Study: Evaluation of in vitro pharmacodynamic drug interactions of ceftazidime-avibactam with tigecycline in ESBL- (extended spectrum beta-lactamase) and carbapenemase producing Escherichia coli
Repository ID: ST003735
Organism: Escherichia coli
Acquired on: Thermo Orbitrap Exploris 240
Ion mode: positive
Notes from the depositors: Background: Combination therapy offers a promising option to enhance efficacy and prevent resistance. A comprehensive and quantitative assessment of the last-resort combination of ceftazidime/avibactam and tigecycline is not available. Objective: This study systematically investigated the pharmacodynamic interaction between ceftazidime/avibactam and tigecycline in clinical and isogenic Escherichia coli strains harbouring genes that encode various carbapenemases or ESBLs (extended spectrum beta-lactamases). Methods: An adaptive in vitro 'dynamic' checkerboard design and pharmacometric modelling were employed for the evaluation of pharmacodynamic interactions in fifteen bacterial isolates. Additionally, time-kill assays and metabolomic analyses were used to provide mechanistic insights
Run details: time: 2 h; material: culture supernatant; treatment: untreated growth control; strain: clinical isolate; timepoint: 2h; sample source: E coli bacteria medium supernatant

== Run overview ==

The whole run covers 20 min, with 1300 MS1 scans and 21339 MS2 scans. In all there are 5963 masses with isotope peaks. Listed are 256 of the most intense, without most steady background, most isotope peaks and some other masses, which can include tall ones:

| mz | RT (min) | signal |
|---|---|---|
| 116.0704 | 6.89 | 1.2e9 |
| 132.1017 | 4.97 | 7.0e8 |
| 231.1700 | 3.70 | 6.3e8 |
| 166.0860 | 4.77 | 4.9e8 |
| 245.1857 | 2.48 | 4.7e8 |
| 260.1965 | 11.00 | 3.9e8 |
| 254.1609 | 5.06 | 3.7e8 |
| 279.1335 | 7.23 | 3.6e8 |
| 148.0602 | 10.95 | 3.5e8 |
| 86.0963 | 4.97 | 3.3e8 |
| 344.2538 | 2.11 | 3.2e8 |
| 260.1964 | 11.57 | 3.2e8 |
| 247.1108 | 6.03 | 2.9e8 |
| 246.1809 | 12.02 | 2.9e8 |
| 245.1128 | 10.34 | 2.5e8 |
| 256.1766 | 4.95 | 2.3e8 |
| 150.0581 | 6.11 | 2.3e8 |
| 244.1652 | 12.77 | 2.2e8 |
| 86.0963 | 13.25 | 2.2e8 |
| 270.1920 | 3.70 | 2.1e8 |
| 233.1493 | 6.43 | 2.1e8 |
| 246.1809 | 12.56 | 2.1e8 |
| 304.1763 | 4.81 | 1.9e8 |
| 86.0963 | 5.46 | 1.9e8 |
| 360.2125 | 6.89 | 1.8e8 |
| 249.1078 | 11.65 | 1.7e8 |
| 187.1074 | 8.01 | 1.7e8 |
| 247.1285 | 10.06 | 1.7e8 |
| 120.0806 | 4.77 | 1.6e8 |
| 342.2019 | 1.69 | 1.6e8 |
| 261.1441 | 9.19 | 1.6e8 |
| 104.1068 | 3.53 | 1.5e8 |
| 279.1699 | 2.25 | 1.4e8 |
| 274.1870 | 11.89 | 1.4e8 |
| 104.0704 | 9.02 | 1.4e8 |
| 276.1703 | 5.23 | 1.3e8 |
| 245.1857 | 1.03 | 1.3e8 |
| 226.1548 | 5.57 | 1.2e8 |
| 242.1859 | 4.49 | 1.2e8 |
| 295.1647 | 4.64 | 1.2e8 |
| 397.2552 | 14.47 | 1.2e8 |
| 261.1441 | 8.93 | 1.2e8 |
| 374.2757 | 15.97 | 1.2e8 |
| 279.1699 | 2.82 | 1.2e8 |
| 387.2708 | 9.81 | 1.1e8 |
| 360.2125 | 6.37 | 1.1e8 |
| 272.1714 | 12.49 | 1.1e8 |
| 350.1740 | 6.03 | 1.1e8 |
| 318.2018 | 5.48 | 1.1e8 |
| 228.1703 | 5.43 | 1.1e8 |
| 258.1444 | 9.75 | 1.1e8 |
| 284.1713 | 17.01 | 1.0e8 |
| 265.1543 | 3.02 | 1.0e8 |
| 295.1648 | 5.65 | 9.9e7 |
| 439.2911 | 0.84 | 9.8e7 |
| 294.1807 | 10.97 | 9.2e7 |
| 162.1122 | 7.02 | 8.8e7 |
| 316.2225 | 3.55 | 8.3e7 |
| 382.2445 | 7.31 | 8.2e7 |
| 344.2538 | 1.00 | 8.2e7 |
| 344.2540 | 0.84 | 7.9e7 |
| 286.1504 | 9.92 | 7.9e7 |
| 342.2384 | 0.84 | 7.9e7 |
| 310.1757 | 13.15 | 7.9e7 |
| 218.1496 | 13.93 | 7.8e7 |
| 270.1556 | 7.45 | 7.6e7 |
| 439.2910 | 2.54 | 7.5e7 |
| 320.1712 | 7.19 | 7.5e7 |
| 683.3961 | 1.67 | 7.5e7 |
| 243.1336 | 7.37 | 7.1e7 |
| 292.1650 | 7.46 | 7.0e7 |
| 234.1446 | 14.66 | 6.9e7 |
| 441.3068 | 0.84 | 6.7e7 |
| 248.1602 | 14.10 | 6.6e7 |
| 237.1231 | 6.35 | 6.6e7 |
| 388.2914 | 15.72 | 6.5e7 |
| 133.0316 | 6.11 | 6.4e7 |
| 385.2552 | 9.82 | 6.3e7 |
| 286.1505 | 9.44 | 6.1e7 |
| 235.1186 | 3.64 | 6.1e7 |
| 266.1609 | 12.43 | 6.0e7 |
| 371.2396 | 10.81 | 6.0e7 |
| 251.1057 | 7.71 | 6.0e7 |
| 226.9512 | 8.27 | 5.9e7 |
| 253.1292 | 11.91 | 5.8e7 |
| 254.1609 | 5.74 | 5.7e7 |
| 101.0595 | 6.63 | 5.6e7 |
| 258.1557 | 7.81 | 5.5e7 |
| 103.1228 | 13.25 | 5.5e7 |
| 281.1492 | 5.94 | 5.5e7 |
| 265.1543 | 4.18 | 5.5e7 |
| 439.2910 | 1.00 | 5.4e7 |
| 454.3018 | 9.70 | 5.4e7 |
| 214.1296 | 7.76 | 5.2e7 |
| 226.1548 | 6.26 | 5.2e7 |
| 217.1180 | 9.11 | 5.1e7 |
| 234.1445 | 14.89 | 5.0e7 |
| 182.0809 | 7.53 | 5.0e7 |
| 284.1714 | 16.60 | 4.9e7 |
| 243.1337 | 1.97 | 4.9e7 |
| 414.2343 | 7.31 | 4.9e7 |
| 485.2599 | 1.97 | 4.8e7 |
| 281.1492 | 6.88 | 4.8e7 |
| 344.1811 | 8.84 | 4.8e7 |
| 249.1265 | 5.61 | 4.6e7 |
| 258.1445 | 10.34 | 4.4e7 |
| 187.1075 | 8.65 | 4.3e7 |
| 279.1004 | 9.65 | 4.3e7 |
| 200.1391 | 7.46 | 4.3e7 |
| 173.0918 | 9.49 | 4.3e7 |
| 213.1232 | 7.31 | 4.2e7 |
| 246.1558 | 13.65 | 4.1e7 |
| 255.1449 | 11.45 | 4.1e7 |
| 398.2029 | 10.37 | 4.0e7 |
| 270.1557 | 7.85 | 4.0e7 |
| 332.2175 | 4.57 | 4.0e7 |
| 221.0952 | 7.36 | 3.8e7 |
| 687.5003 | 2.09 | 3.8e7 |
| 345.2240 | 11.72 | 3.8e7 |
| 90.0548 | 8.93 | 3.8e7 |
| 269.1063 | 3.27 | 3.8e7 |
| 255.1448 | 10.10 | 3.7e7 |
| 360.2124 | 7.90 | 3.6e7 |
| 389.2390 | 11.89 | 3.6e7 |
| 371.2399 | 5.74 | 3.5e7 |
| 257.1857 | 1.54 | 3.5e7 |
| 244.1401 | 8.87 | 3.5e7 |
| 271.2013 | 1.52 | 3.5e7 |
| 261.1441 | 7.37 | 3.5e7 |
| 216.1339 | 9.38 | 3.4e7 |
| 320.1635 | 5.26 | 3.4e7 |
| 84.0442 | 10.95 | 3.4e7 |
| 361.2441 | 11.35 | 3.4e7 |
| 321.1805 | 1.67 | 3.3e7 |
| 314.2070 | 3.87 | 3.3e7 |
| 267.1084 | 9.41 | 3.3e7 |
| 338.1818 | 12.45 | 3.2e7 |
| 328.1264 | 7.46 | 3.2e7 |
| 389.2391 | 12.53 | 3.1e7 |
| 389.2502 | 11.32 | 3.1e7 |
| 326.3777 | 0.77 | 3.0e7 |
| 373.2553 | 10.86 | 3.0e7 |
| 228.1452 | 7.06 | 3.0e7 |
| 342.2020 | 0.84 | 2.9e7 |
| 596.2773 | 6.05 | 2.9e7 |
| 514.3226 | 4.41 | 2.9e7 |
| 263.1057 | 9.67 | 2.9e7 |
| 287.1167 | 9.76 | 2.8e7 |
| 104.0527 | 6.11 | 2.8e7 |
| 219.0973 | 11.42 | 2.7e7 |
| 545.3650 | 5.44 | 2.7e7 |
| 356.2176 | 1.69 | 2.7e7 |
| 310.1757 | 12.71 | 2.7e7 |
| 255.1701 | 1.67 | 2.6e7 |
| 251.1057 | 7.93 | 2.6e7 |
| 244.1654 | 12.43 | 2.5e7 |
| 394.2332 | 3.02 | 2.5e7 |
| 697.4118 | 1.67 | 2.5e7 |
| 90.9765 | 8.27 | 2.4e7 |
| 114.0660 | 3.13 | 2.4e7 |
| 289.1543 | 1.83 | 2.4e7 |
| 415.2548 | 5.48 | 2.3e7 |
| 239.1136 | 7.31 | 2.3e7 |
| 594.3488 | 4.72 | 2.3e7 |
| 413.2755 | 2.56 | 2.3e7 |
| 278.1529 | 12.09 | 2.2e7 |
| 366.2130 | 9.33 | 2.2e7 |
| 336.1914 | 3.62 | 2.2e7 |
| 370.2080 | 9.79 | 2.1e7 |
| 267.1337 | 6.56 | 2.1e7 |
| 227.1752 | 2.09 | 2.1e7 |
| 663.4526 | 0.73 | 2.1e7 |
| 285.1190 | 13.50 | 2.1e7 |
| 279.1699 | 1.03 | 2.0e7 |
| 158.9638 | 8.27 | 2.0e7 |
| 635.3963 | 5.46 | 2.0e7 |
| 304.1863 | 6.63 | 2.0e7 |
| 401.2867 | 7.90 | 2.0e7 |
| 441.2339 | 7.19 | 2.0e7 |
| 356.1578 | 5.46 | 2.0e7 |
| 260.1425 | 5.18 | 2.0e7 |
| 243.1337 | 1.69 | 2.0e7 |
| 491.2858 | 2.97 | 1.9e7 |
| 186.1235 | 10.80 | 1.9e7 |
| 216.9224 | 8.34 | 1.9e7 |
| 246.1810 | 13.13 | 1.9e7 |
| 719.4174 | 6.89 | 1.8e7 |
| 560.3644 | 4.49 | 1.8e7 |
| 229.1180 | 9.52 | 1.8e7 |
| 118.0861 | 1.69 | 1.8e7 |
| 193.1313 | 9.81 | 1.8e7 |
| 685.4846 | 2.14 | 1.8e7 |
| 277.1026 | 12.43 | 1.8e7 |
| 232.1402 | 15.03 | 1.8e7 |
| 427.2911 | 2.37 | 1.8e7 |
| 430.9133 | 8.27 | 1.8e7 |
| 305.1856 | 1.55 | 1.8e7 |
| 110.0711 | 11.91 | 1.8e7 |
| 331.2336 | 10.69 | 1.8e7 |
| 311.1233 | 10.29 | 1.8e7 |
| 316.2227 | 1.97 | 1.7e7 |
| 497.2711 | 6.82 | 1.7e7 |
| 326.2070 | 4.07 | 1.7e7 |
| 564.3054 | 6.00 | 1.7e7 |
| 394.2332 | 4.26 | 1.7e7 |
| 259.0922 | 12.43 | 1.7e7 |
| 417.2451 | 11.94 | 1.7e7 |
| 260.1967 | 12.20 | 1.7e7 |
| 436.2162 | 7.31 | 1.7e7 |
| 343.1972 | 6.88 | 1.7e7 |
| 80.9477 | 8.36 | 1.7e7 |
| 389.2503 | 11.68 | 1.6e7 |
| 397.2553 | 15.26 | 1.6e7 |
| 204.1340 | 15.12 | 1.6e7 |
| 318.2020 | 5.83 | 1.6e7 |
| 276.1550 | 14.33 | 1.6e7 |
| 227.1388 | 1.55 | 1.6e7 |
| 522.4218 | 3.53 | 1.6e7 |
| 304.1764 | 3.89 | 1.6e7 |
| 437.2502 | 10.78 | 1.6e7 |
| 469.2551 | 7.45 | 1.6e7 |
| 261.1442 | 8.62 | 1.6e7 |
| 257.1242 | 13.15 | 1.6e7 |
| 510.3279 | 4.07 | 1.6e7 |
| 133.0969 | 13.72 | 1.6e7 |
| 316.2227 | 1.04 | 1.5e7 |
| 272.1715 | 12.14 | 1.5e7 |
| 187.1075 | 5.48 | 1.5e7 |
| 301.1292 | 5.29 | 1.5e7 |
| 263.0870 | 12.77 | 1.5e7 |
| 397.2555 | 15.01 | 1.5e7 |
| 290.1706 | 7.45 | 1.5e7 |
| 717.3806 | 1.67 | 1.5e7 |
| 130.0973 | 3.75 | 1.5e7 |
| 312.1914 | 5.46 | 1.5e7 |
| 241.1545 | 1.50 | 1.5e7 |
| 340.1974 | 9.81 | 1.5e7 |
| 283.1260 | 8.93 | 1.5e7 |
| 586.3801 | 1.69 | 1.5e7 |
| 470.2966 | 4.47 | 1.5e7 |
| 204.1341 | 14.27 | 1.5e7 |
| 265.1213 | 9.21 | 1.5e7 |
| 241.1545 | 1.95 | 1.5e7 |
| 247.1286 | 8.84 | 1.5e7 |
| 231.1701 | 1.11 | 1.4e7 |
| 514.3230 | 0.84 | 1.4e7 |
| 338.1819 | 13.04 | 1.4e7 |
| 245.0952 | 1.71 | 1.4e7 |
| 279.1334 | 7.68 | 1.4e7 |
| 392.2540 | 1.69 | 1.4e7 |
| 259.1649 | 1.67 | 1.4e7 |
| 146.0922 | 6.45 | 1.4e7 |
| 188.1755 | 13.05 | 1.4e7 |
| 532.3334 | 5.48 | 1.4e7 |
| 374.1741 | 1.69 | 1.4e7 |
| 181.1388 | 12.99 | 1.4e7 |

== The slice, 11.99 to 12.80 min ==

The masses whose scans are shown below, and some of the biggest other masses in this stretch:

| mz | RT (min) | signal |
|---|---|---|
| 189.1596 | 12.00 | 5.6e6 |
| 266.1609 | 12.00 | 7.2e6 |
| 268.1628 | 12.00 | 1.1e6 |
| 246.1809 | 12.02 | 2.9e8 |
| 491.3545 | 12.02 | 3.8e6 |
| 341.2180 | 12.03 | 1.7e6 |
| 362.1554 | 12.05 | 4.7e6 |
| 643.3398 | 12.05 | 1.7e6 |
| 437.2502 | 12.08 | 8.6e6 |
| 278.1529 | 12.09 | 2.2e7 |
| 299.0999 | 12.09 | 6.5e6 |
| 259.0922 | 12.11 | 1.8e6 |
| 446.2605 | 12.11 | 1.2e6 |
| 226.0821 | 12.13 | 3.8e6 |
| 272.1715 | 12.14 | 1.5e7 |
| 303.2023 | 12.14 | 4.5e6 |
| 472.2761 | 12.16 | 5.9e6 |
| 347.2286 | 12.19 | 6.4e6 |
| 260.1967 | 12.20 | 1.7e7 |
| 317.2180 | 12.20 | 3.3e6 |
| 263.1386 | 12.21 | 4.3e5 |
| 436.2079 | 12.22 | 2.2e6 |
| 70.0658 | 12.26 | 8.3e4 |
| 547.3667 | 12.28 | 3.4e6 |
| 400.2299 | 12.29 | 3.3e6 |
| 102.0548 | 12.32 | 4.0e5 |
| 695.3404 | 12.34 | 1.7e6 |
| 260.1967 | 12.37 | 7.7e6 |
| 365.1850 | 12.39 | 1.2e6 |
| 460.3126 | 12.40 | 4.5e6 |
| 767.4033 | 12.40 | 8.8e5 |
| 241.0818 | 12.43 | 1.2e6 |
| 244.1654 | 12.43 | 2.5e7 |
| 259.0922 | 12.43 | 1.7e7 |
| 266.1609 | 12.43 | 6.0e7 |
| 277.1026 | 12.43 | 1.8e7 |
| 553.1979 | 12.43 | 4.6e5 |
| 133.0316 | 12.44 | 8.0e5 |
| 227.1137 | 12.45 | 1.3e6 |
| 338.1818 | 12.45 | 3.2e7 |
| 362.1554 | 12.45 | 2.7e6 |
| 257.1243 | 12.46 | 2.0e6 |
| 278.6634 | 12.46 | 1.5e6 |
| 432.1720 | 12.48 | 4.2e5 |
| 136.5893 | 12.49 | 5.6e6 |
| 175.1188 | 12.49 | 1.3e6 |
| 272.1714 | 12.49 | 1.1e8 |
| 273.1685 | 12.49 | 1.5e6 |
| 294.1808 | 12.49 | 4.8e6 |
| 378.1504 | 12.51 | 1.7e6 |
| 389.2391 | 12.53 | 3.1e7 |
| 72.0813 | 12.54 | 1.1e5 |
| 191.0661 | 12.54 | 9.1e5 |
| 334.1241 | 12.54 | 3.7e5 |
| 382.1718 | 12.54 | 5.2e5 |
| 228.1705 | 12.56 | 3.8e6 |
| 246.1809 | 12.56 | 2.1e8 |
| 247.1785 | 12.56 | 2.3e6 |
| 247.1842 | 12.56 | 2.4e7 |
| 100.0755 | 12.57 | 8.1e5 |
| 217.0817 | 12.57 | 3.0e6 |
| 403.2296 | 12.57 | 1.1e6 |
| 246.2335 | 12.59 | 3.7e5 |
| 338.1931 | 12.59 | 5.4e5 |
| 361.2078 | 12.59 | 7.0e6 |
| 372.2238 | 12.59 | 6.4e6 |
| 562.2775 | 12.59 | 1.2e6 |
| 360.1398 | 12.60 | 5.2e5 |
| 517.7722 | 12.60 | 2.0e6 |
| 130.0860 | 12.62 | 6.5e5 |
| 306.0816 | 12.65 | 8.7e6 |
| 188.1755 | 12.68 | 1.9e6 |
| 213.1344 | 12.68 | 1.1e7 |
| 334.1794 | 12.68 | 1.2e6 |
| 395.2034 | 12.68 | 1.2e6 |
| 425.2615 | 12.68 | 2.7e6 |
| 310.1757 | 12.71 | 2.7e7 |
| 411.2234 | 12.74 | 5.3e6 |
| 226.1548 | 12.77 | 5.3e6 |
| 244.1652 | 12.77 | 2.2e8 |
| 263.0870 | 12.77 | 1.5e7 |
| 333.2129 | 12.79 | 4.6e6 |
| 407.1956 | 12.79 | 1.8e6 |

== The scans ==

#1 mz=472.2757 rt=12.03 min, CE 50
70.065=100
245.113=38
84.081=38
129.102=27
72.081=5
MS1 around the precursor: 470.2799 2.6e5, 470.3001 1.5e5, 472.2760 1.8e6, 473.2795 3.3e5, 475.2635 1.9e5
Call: Composition C21H38N5O7+; not identified further.
Fragment ions: 70.065 = C4H8N+ | 72.081 = C4H10N+ | 84.081 = C5H10N+ | 129.102 = C6H13N2O+ | 245.113 = C10H17N2O5+

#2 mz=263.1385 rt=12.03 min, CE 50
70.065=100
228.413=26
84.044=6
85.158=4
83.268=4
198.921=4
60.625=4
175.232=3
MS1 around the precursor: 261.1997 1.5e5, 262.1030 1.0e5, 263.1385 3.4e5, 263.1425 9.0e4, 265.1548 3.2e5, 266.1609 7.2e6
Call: Ion C14H19N2O3+, likely [M+H]+ of C14H18N2O3; structure open.
Fragment ions: 70.065 = C4H8N+ | 84.044 = C4H6NO+

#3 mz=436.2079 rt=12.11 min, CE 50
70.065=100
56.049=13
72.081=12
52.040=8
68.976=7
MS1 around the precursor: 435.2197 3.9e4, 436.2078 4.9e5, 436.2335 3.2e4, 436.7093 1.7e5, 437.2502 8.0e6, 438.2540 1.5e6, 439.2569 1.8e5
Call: Fragments with one fitting formula: 72.081 C4H10N+, 70.065 C4H8N+, 56.049 C3H6N+. Commonly read as 70.065 (proline immonium), though other structures fit. Formula: undetermined. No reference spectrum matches.

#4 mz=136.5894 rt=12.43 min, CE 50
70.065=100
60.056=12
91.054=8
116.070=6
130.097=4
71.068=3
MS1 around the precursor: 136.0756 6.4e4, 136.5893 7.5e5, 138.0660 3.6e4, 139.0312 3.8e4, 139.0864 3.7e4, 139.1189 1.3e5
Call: Formula: undetermined. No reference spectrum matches.

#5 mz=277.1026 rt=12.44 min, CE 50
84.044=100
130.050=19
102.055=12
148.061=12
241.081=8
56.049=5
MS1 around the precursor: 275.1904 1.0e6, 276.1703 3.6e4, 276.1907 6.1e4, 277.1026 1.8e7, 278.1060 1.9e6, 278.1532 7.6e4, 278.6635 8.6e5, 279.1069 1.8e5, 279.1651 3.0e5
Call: [M+H]+ of C10H16N2O7; a weak lead is Glu-glu, NC(CCC(=O)O)C(=O)NC(CCC(=O)O)C(=O)O or something close to it. Likely class: Carboxylic acids and derivatives.
Fragment ions: 56.049 = C3H6N+ | 84.044 = C4H6NO+ | 102.055 = C4H8NO2+ | 130.050 = C5H8NO3+ | 148.061 = C5H10NO4+ | 241.081 = C10H13N2O5+ loss of 2 H2O

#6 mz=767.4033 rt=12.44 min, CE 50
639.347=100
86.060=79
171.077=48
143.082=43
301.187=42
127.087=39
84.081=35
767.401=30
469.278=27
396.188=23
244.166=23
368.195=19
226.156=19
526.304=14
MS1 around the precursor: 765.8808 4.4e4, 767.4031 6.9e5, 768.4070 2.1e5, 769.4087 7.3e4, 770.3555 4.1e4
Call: Best ion formula, uncertain: C33H55N10O11+.
Fragment ions: 84.081 = C5H10N+ | 86.060 = C4H8NO+ | 127.087 = C6H11N2O+ | 143.082 = C6H11N2O2+ | 171.077 = C7H11N2O3+ | 226.156 = C11H20N3O2+ | 244.166 = C11H22N3O3+ | 368.195 = C19H24N6O2+• | 767.401 = C33H55N10O11+ precursor

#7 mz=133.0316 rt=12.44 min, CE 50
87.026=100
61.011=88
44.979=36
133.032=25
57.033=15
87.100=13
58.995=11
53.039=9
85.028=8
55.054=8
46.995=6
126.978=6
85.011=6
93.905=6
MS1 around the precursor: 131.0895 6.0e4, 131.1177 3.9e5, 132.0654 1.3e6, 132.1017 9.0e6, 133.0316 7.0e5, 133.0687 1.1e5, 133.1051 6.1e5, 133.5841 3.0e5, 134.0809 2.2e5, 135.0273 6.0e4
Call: Ion C5H9O2S+, likely [M+H]+ of C5H8O2S; structure open. The spectrum may be mixed.
Structure candidates for C5H8O2S [M+H]+, most likely first: 3-methylsulfanyloxolan-2-one, CSC1CCOC1=O, p=19% | none of these, p=81%
Fragment ions: 44.979 = CHS+ loss of C4H8O2 | 46.995 = CH3S+ loss of C4H6O2 | 53.039 = C4H5+ loss of CH4O2S | 55.054 = C4H7+ loss of CH2O2S | 57.033 = C3H5O+ loss of C2H4OS | 58.995 = C2H3S+ loss of C3H6O2 | 61.011 = C2H5S+ loss of C3H4O2 | 85.011 = C4H5S+ loss of CH4O2 | 85.028 = C4H5O2+ loss of CH4S | 87.026 = C4H7S+ loss of CH2O2 | 133.032 = C5H9O2S+ precursor

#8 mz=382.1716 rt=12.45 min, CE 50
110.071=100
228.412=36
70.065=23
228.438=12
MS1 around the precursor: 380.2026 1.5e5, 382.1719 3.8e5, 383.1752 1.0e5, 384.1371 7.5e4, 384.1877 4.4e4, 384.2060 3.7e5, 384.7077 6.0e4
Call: Best ion formula, uncertain: C16H24N5O6+.
Structure candidates for C16H23N5O6 [M+H]+, most likely first: NC(Cc1cnc[nH]1)C(=O)N1CCCC1C(=O)NC(CCC(=O)O)C(=O)O, p=11% | O=C(O)CCC(NC(=O)C(Cc1cnc[nH]1)NC(=O)C1CCCN1)C(=O)O, p=6% | NC(Cc1cnc[nH]1)C(=O)NC(CCC(=O)O)C(=O)N1CCCC1C(=O)O, p=6% | none of these, p=77%
Fragment ions: 70.065 = C4H8N+ | 110.071 = C5H8N3+

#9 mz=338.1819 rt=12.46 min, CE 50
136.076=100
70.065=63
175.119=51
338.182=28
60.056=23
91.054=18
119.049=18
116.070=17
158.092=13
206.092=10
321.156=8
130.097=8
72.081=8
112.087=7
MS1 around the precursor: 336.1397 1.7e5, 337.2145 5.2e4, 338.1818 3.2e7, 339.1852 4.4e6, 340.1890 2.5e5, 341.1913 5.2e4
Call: [M+H]+ of C15H23N5O4; probably Kyotorphin, N=C(N)NCCCC(NC(=O)C(N)Cc1ccc(O)cc1)C(=O)O or a near isomer. Likely class: Carboxylic acids and derivatives.
Fragment ions: 70.065 = C4H8N+ | 72.081 = C4H10N+ | 91.054 = C7H7+ | 112.087 = C5H10N3+ | 116.070 = C5H10NO2+ | 119.049 = C8H7O+ | 130.097 = C5H12N3O+ | 136.076 = C8H10NO+ | 158.092 = C6H12N3O2+ | 175.119 = C6H15N4O2+ | 206.092 = C10H12N3O2+ | 321.156 = C15H21N4O4+ loss of NH3 | 338.182 = C15H24N5O4+ precursor

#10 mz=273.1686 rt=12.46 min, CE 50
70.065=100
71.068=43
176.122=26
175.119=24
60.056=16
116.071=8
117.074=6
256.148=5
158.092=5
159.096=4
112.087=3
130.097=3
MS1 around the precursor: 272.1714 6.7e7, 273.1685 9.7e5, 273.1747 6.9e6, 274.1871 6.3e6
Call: Fragments with one fitting formula: 70.065 C4H8N+. Commonly read as 70.065 (proline immonium), though other structures fit. Formula: undetermined. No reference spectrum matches. The spectrum may be mixed.

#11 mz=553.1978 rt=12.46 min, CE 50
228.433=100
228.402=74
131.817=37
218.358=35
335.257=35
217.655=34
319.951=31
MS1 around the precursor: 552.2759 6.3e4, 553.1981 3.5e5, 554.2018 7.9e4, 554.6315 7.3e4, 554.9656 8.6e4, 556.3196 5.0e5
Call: Composition C20H33N4O14+; not identified further. This ion alone may not settle the call. Some main peaks are unassigned, so the spectrum may be mixed.

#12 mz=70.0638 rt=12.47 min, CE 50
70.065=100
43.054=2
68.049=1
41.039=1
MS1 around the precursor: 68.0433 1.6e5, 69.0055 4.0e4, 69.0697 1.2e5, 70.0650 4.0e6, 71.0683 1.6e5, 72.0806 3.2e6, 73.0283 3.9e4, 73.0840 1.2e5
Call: Best ion formula, uncertain: C4H8N+.
Fragment ions: 41.039 = C3H5+ loss of CH3N | 43.054 = C3H7+ loss of HCN | 70.065 = C4H8N+ precursor

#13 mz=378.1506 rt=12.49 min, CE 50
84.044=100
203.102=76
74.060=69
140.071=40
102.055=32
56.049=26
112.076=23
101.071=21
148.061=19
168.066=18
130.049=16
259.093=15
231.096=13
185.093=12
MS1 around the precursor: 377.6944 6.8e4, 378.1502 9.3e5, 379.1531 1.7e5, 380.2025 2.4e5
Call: [M+H]+ of C14H23N3O9; a weak lead is Thr-Glu-Glu, CC(O)C(N)C(=O)NC(CCC(=O)O)C(=O)NC(CCC(=O)O)C(=O)O or something close to it.
Fragment ions: 56.049 = C3H6N+ | 74.060 = C3H8NO+ | 84.044 = C4H6NO+ | 101.071 = C4H9N2O+ | 102.055 = C4H8NO2+ | 112.076 = C6H10NO+ | 130.049 = C5H8NO3+ | 140.071 = C7H10NO2+ | 148.061 = C5H10NO4+ | 168.066 = C8H10NO3+ | 203.102 = C8H15N2O4+ | 259.093 = C10H15N2O6+

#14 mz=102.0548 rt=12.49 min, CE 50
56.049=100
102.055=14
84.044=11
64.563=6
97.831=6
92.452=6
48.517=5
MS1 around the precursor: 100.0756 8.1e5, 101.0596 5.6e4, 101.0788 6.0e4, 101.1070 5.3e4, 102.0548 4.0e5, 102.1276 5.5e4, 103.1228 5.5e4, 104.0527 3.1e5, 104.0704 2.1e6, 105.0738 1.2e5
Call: Composition C4H8NO2+; not identified further. Possibly formed in the source.
Fragment ions: 56.049 = C3H6N+ loss of CH2O2 | 84.044 = C4H6NO+ loss of H2O | 102.055 = C4H8NO2+ precursor

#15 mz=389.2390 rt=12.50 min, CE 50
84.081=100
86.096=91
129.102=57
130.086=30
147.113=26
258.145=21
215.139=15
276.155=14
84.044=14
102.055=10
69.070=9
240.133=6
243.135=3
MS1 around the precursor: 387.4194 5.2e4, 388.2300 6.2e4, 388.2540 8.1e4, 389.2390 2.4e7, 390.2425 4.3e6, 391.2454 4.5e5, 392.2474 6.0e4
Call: [M+H]+ of C17H32N4O6; a weak lead is glutamylleucyllysine, CC(C)CC(NC(=O)C(N)CCC(=O)O)C(=O)NC(CCCCN)C(=O)O or something close to it. Likely class: Polypeptides.
Structure candidates for C17H32N4O6 [M+H]+, most likely first: glutamylleucyllysine, CC(C)CC(NC(=O)C(N)CCC(=O)O)C(=O)NC(CCCCN)C(=O)O, p=21% | leucylglutamyllysine, CC(C)CC(N)C(=O)NC(CCC(=O)O)C(=O)NC(CCCCN)C(=O)O, p=9% | glutamylisoleucyllysine, CCC(C)C(NC(=O)C(N)CCC(=O)O)C(=O)NC(CCCCN)C(=O)O, p=6% | IEK, CCC(C)C(N)C(=O)NC(CCC(=O)O)C(=O)NC(CCCCN)C(=O)O, p=4% | none of these, p=60%
Fragment ions: 69.070 = C5H9+ | 84.044 = C4H6NO+ | 84.081 = C5H10N+ | 86.096 = C5H12N+ | 102.055 = C4H8NO2+ | 129.102 = C6H13N2O+ | 130.086 = C6H12NO2+ | 147.113 = C6H15N2O2+ | 215.139 = C10H19N2O3+ | 240.133 = C11H18N3O3+ | 258.145 = C11H20N3O4+ | 276.155 = C11H22N3O5+

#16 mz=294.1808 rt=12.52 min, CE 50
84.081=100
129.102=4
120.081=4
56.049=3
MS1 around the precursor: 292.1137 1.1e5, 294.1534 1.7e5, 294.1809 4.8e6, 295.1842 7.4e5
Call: [M+H]+ of C15H23N3O3; a weak lead is Lysylphenylalanine, NCCCCC(N)C(=O)NC(Cc1ccccc1)C(=O)O or something close to it. Likely class: Carboxylic acids and derivatives.
Structure candidates for C15H23N3O3 [M+H]+, most likely first: Lysylphenylalanine, NCCCCC(N)C(=O)NC(Cc1ccccc1)C(=O)O, p=35% | phenylalanyllysine, NCCCCC(NC(=O)C(N)Cc1ccccc1)C(=O)O, p=6% | none of these, p=59%
Fragment ions: 84.081 = C5H10N+ | 129.102 = C6H13N2O+

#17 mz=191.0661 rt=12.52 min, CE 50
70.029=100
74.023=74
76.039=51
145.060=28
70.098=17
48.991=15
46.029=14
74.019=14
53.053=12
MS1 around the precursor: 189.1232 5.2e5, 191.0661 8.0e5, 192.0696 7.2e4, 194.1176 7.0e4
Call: Tentatively H-ASP(GLY-OH)-OH, NC(CC(=O)NCC(=O)O)C(=O)O (C6H10N2O5, [M+H]+).
Structure candidates for C6H10N2O5 [M+H]+, most likely first: H-ASP(GLY-OH)-OH, NC(CC(=O)NCC(=O)O)C(=O)O, p=53% | NC(CC(=O)O)C(=O)NCC(=O)O, p=8% | none of these, p=39%
Fragment ions: 46.029 = CH4NO+ | 70.029 = C3H4NO+ | 74.023 = C2H4NO2+ | 76.039 = C2H6NO2+ | 145.060 = C5H9N2O3+ loss of CH2O2

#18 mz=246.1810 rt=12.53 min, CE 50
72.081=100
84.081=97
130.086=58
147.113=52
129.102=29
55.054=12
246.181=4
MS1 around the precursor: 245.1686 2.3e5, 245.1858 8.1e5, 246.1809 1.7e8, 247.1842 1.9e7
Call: [M+H]+ of C11H23N3O3; a weak lead is Valyllysine, CC(C)C(N)C(=O)NC(CCCCN)C(=O)O or something close to it. Likely class: Carboxylic acids and derivatives.
Fragment ions: 55.054 = C4H7+ | 72.081 = C4H10N+ | 84.081 = C5H10N+ | 129.102 = C6H13N2O+ | 130.086 = C6H12NO2+ | 147.113 = C6H15N2O2+ loss of C5H9NO | 246.181 = C11H24N3O3+ precursor

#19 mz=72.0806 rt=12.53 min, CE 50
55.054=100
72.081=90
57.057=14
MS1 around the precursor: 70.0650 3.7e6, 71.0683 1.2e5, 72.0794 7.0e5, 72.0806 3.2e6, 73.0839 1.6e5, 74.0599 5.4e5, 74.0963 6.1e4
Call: Comes out with scan 18, whose fragments include this mass, so it may be a piece formed before the scan. Without that clue: Composition C4H10N+; not identified further. Possibly formed in the source.
Fragment ions: 55.054 = C4H7+ loss of NH3 | 72.081 = C4H10N+ precursor

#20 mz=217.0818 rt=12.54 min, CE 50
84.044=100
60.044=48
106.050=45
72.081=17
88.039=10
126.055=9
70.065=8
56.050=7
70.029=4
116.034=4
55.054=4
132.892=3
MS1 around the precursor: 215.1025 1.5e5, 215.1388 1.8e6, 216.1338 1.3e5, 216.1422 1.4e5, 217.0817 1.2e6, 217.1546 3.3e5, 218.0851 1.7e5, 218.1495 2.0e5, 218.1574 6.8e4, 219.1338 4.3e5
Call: [M+H]+ of C8H12N2O5; a weak lead is O=C1CCC(C(=O)NC(CO)C(=O)O)N1 or something close to it.
Structure candidates, most likely first: O=C1CCC(C(=O)NC(CO)C(=O)O)N1 as [M+H]+, p=46% | H-glu-ser-oh, NC(CCC(=O)O)C(=O)NC(CO)C(=O)O as [M+H-H2O]+, p=9% | none of these, p=45%
Fragment ions: 55.054 = C4H7+ | 56.050 = C3H6N+ | 60.044 = C2H6NO+ | 70.029 = C3H4NO+ | 70.065 = C4H8N+ | 72.081 = C4H10N+ | 84.044 = C4H6NO+ | 88.039 = C3H6NO2+ | 106.050 = C3H8NO3+ | 116.034 = C4H6NO3+ | 126.055 = C6H8NO2+ loss of C2H5NO3

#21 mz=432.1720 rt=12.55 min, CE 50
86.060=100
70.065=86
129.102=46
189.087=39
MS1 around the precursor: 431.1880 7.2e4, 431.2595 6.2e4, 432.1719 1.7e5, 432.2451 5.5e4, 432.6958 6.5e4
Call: Ion C16H26N5O9+, likely [M+H]+ of C16H25N5O9; structure open. A better scan would help confirm this.
Fragment ions: 70.065 = C4H8N+ | 86.060 = C4H8NO+ | 129.102 = C6H13N2O+ | 189.087 = C7H13N2O4+

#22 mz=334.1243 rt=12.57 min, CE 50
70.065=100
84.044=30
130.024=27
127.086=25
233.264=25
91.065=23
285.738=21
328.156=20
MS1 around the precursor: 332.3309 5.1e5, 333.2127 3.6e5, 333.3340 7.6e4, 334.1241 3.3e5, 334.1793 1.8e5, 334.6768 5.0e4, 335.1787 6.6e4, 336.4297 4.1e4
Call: Fragments with one fitting formula: 127.086 C6H11N2O+, 84.044 C4H6NO+, 70.065 C4H8N+. Commonly read as 84.044 (glutamate or glutamine fragment), 70.065 (proline immonium), though other structures fit. Ranked ion formulas (unconfirmed): C12H20N3O8+, score 0.16. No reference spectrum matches.

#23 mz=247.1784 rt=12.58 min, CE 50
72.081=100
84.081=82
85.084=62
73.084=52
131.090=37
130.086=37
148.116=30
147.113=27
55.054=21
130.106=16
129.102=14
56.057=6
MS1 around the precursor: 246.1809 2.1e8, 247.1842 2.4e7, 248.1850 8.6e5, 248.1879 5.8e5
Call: Fragments with one fitting formula: 130.086 C6H12NO2+, 129.102 C6H13N2O+, 84.081 C5H10N+, 72.081 C4H10N+, 55.054 C4H7+. Commonly read as 84.081 (lysine or pipecolate immonium), though other structures fit. Formula: undetermined. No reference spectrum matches. The spectrum may be mixed.

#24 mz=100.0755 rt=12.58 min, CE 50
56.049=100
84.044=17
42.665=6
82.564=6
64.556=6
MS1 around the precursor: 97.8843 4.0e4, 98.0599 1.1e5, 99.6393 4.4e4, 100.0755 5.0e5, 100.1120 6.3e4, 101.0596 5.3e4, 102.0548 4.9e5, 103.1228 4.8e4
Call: Composition C5H10NO+; not identified further.
Fragment ions: 56.049 = C3H6N+ loss of C2H4O | 84.044 = C4H6NO+ loss of CH4

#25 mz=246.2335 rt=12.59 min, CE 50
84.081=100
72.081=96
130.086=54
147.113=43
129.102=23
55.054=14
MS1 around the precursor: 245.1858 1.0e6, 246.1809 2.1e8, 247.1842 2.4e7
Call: Formula: undetermined. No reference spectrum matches. The spectrum may be mixed.

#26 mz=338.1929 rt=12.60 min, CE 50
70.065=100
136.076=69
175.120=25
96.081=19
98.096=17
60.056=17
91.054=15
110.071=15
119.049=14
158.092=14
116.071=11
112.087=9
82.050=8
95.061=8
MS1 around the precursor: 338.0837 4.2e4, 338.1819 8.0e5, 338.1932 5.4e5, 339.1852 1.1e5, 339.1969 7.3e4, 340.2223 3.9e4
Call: Fragments with one fitting formula: 158.092 C6H12N3O2+, 136.076 C8H10NO+, 112.087 C5H10N3+, 110.071 C5H8N3+, 98.096 C6H12N+, 96.081 C6H10N+, 95.061 C5H7N2+, 91.054 C7H7+, 70.065 C4H8N+. Commonly read as 136.076 (tyrosine immonium), 110.071 (histidine immonium), 91.054 (benzyl or tropylium), though other structures fit. Ranked ion formulas (unconfirmed): C14H24N7O3+, score 0.21. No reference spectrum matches. The spectrum may be mixed.

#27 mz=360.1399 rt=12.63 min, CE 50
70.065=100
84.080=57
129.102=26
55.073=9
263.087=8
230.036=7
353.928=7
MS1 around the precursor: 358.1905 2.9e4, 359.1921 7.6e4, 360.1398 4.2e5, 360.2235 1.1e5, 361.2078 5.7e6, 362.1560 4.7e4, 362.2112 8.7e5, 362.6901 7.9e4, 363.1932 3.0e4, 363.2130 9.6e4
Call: [M+H]+ of C14H21N3O8; a weak lead is Pro-Glu-Asp, O=C(O)CCC(NC(=O)C1CCCN1)C(=O)NC(CC(=O)O)C(=O)O or something close to it. Likely class: Peptidomimetics.
Fragment ions: 70.065 = C4H8N+ | 84.080 = C5H10N+ | 129.102 = C6H13N2O+ | 263.087 = C9H15N2O7+ loss of C5H7NO

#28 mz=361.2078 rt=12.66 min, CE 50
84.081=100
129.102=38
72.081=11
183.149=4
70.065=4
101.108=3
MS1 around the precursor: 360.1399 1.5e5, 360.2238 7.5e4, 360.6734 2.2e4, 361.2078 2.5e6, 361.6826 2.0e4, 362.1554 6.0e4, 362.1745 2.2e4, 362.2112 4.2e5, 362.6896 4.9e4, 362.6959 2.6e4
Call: [M+H]+ of C15H28N4O6; a weak lead is Lys-Val-Asp, CC(C)C(NC(=O)C(N)CCCCN)C(=O)NC(CC(=O)O)C(=O)O or something close to it.
Structure candidates for C15H28N4O6 [M+H]+, most likely first: Lys-Val-Asp, CC(C)C(NC(=O)C(N)CCCCN)C(=O)NC(CC(=O)O)C(=O)O, p=18% | none of these, p=82%
Fragment ions: 70.065 = C4H8N+ | 72.081 = C4H10N+ | 84.081 = C5H10N+ | 129.102 = C6H13N2O+ | 183.149 = C10H19N2O+

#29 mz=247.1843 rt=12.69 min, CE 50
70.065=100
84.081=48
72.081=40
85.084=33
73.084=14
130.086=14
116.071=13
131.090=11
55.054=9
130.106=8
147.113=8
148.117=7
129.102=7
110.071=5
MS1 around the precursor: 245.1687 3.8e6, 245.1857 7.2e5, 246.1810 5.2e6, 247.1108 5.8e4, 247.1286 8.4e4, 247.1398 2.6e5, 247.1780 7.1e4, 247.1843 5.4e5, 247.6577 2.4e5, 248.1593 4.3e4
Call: Ion C11H24N3O3+, likely [M+H]+ of C11H23N3O3; structure open. Likely class: Carboxylic acids and derivatives. What was isolated is the M+1 isotope of that ion. The spectrum may be mixed.

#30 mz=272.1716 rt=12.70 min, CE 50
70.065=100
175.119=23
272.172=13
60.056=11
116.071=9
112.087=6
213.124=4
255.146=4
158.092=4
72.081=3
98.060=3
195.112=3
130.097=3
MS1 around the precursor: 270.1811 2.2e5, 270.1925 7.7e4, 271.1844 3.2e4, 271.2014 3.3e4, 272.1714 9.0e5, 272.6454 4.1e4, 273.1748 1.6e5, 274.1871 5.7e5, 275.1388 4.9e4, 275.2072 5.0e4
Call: Ion C11H22N5O3+, likely [M+H]+ of C11H21N5O3; structure open. Likely class: Carboxylic acids and derivatives.
Structure candidates for C11H21N5O3 [M+H]+, most likely first: NC(N)=NCCCC(N)C(=O)N1CCCC1C(=O)O, p=40% | Prolylarginine, N=C(N)NCCCC(NC(=O)C1CCCN1)C(=O)O, p=7% | none of these, p=53%
Fragment ions: 70.065 = C4H8N+ | 112.087 = C5H10N3+ | 116.071 = C5H10NO2+ | 175.119 = C6H15N4O2+ loss of C5H7NO | 255.146 = C11H19N4O3+ loss of NH3 | 272.172 = C11H22N5O3+ precursor

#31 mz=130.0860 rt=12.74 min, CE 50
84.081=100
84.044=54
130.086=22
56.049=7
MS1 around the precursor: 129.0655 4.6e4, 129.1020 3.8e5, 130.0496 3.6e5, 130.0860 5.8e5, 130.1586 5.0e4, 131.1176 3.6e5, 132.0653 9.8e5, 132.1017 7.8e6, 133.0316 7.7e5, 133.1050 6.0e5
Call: Composition C6H12NO2+; not identified further. Likely class: Carboxylic acids and derivatives. Possibly formed in the source.
Fragment ions: 56.049 = C3H6N+ loss of C3H6O2 | 84.044 = C4H6NO+ loss of C2H6O | 84.081 = C5H10N+ loss of CH2O2 | 130.086 = C6H12NO2+ precursor

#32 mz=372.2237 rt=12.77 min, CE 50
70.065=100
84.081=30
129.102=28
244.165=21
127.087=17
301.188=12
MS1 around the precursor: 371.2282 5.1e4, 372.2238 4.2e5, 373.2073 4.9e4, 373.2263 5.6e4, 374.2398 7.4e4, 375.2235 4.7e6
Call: Ion C16H30N5O5+, likely [M+H]+ of C16H29N5O5; structure open. Likely class: Polypeptides.
Structure candidates for C16H29N5O5 [M+H]+, most likely first: CC(N)C(=O)NCC(=O)N1CCCC1C(=O)NC(CCCCN)C(=O)O (in silico), p=23% | none of these, p=77%
Fragment ions: 70.065 = C4H8N+ | 84.081 = C5H10N+ | 127.087 = C6H11N2O+ | 129.102 = C6H13N2O+ | 244.165 = C11H22N3O3+

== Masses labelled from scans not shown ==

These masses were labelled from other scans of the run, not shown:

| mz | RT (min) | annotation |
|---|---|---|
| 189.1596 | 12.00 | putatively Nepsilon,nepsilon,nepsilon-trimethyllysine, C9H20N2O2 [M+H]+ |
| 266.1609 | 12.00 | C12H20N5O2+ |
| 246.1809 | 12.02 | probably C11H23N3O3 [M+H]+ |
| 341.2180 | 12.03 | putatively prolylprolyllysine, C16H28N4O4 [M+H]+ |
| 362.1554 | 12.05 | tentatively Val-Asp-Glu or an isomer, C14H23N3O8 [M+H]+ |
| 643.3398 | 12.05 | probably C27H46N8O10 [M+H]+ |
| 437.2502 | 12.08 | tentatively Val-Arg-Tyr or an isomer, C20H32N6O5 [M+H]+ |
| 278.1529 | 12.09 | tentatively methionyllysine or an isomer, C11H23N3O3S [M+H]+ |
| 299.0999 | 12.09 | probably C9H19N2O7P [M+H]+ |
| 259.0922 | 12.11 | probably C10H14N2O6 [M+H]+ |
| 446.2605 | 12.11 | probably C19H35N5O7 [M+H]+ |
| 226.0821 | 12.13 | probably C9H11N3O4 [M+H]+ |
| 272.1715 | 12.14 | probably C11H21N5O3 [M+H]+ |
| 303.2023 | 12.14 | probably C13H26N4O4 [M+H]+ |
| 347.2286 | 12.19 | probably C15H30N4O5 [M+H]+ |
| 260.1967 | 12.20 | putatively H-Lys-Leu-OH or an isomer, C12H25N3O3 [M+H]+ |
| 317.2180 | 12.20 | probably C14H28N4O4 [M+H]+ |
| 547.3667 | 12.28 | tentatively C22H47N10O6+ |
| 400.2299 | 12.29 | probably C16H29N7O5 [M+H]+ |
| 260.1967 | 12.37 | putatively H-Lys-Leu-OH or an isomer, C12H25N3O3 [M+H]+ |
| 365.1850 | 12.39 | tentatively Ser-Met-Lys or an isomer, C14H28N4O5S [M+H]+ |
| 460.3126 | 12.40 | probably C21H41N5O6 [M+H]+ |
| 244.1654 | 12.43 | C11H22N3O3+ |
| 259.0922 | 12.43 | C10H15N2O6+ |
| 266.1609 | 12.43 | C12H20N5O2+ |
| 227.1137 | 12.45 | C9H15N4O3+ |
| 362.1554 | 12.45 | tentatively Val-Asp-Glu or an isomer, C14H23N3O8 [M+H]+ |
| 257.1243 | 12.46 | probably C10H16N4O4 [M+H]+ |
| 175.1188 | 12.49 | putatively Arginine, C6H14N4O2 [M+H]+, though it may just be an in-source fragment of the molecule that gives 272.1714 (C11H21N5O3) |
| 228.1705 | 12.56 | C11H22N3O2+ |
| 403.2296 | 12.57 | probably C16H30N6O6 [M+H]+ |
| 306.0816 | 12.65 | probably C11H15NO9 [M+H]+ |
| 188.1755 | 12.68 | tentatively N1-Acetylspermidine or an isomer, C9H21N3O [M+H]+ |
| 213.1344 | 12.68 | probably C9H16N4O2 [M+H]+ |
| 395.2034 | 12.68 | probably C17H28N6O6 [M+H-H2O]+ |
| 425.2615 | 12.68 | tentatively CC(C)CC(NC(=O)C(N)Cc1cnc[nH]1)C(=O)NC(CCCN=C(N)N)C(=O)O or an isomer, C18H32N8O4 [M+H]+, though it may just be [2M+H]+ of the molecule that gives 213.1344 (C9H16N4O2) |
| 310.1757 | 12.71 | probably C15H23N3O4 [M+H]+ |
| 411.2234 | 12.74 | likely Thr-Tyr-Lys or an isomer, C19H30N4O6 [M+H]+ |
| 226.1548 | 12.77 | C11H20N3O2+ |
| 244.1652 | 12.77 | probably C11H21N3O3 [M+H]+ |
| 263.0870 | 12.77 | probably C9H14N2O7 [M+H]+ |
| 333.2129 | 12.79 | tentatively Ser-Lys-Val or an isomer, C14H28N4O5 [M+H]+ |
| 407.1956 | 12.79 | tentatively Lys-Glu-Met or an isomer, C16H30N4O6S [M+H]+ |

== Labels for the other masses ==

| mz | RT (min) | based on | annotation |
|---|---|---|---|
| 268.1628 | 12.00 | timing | probably [M+Na]+ of the molecule that gives 246.1809 (C11H23N3O3) |
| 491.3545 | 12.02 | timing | probably [2M+H]+ of the molecule that gives 246.1809 (C11H23N3O3) |
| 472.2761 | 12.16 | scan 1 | C21H38N5O7+ |
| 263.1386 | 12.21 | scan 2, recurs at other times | probably C14H18N2O3 [M+H]+ (perhaps background, or a peak's tail) |
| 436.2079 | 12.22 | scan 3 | no label |
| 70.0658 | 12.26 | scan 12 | tentatively C4H8N+ |
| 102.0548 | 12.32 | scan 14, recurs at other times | C4H8NO2+ (perhaps background, or a peak's tail) |
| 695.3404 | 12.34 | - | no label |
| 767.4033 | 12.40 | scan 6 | tentatively C33H55N10O11+ |
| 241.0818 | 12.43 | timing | probably [M+H-2H2O]+ of the molecule that gives 277.1026 (tentatively Glu-glu or an isomer) |
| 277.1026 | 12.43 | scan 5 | tentatively Glu-glu or an isomer, C10H16N2O7 [M+H]+ |
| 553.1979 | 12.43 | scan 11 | probably C20H33N4O14+ (the spectrum may be mixed) |
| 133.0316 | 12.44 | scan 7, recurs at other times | probably C5H8O2S [M+H]+ (the spectrum may be mixed) (perhaps background, or a peak's tail) |
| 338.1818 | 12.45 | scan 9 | likely Kyotorphin or an isomer, C15H23N5O4 [M+H]+ |
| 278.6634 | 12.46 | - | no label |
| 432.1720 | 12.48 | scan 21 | probably C16H25N5O9 [M+H]+ |
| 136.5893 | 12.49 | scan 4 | no label |
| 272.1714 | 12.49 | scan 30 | probably C11H21N5O3 [M+H]+ |
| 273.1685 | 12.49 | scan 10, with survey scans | probably an isotope peak of 272.1714 |
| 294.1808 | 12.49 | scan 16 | tentatively Lysylphenylalanine or an isomer, C15H23N3O3 [M+H]+ |
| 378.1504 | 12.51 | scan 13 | tentatively Thr-Glu-Glu or an isomer, C14H23N3O9 [M+H]+ |
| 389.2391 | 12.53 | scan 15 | tentatively glutamylleucyllysine or an isomer, C17H32N4O6 [M+H]+ |
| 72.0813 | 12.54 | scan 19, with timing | C4H10N+, probably an in-source fragment of the molecule that gives 246.1809 (tentatively Valyllysine or an isomer) |
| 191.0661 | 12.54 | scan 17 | tentatively H-ASP(GLY-OH)-OH, C6H10N2O5 [M+H]+ |
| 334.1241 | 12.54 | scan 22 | no label |
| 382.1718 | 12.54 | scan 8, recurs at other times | tentatively C16H24N5O6+ (perhaps background, or a peak's tail) |
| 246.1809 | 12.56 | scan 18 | tentatively Valyllysine or an isomer, C11H23N3O3 [M+H]+ |
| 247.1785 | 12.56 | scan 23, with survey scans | probably an isotope peak of 246.1809 |
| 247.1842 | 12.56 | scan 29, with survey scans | probably an isotope peak of 246.1809 |
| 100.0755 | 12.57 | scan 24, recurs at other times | C5H10NO+ (perhaps background, or a peak's tail) |
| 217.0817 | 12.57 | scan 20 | tentatively O=C1CCC(C(=O)NC(CO)C(=O)O)N1 or an isomer, C8H12N2O5 [M+H]+ |
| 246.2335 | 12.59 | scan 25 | no label |
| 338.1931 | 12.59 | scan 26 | no label |
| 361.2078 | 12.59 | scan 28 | tentatively Lys-Val-Asp or an isomer, C15H28N4O6 [M+H]+ |
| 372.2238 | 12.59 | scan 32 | probably C16H29N5O5 [M+H]+ |
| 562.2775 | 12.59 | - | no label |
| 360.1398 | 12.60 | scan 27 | tentatively Pro-Glu-Asp or an isomer, C14H21N3O8 [M+H]+ |
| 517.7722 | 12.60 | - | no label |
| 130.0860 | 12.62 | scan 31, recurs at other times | C6H12NO2+ (perhaps background, or a peak's tail) |
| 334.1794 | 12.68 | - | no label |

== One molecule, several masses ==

- At 12.02 min, 3 masses probably come from one molecule, C11H23N3O3: 246.1809 [M+H]+, 268.1628 [M+Na]+ and 491.3545 [2M+H]+.
- At 12.43 min, 2 masses probably come from one molecule, tentatively Glu-glu or an isomer (C10H16N2O7): 277.1026 [M+H]+ and 241.0818 [M+H-2H2O]+.
- At 12.56 min, 2 masses probably come from one molecule, tentatively Valyllysine or an isomer (C11H23N3O3): 246.1809 [M+H]+ and 72.0813 fragment.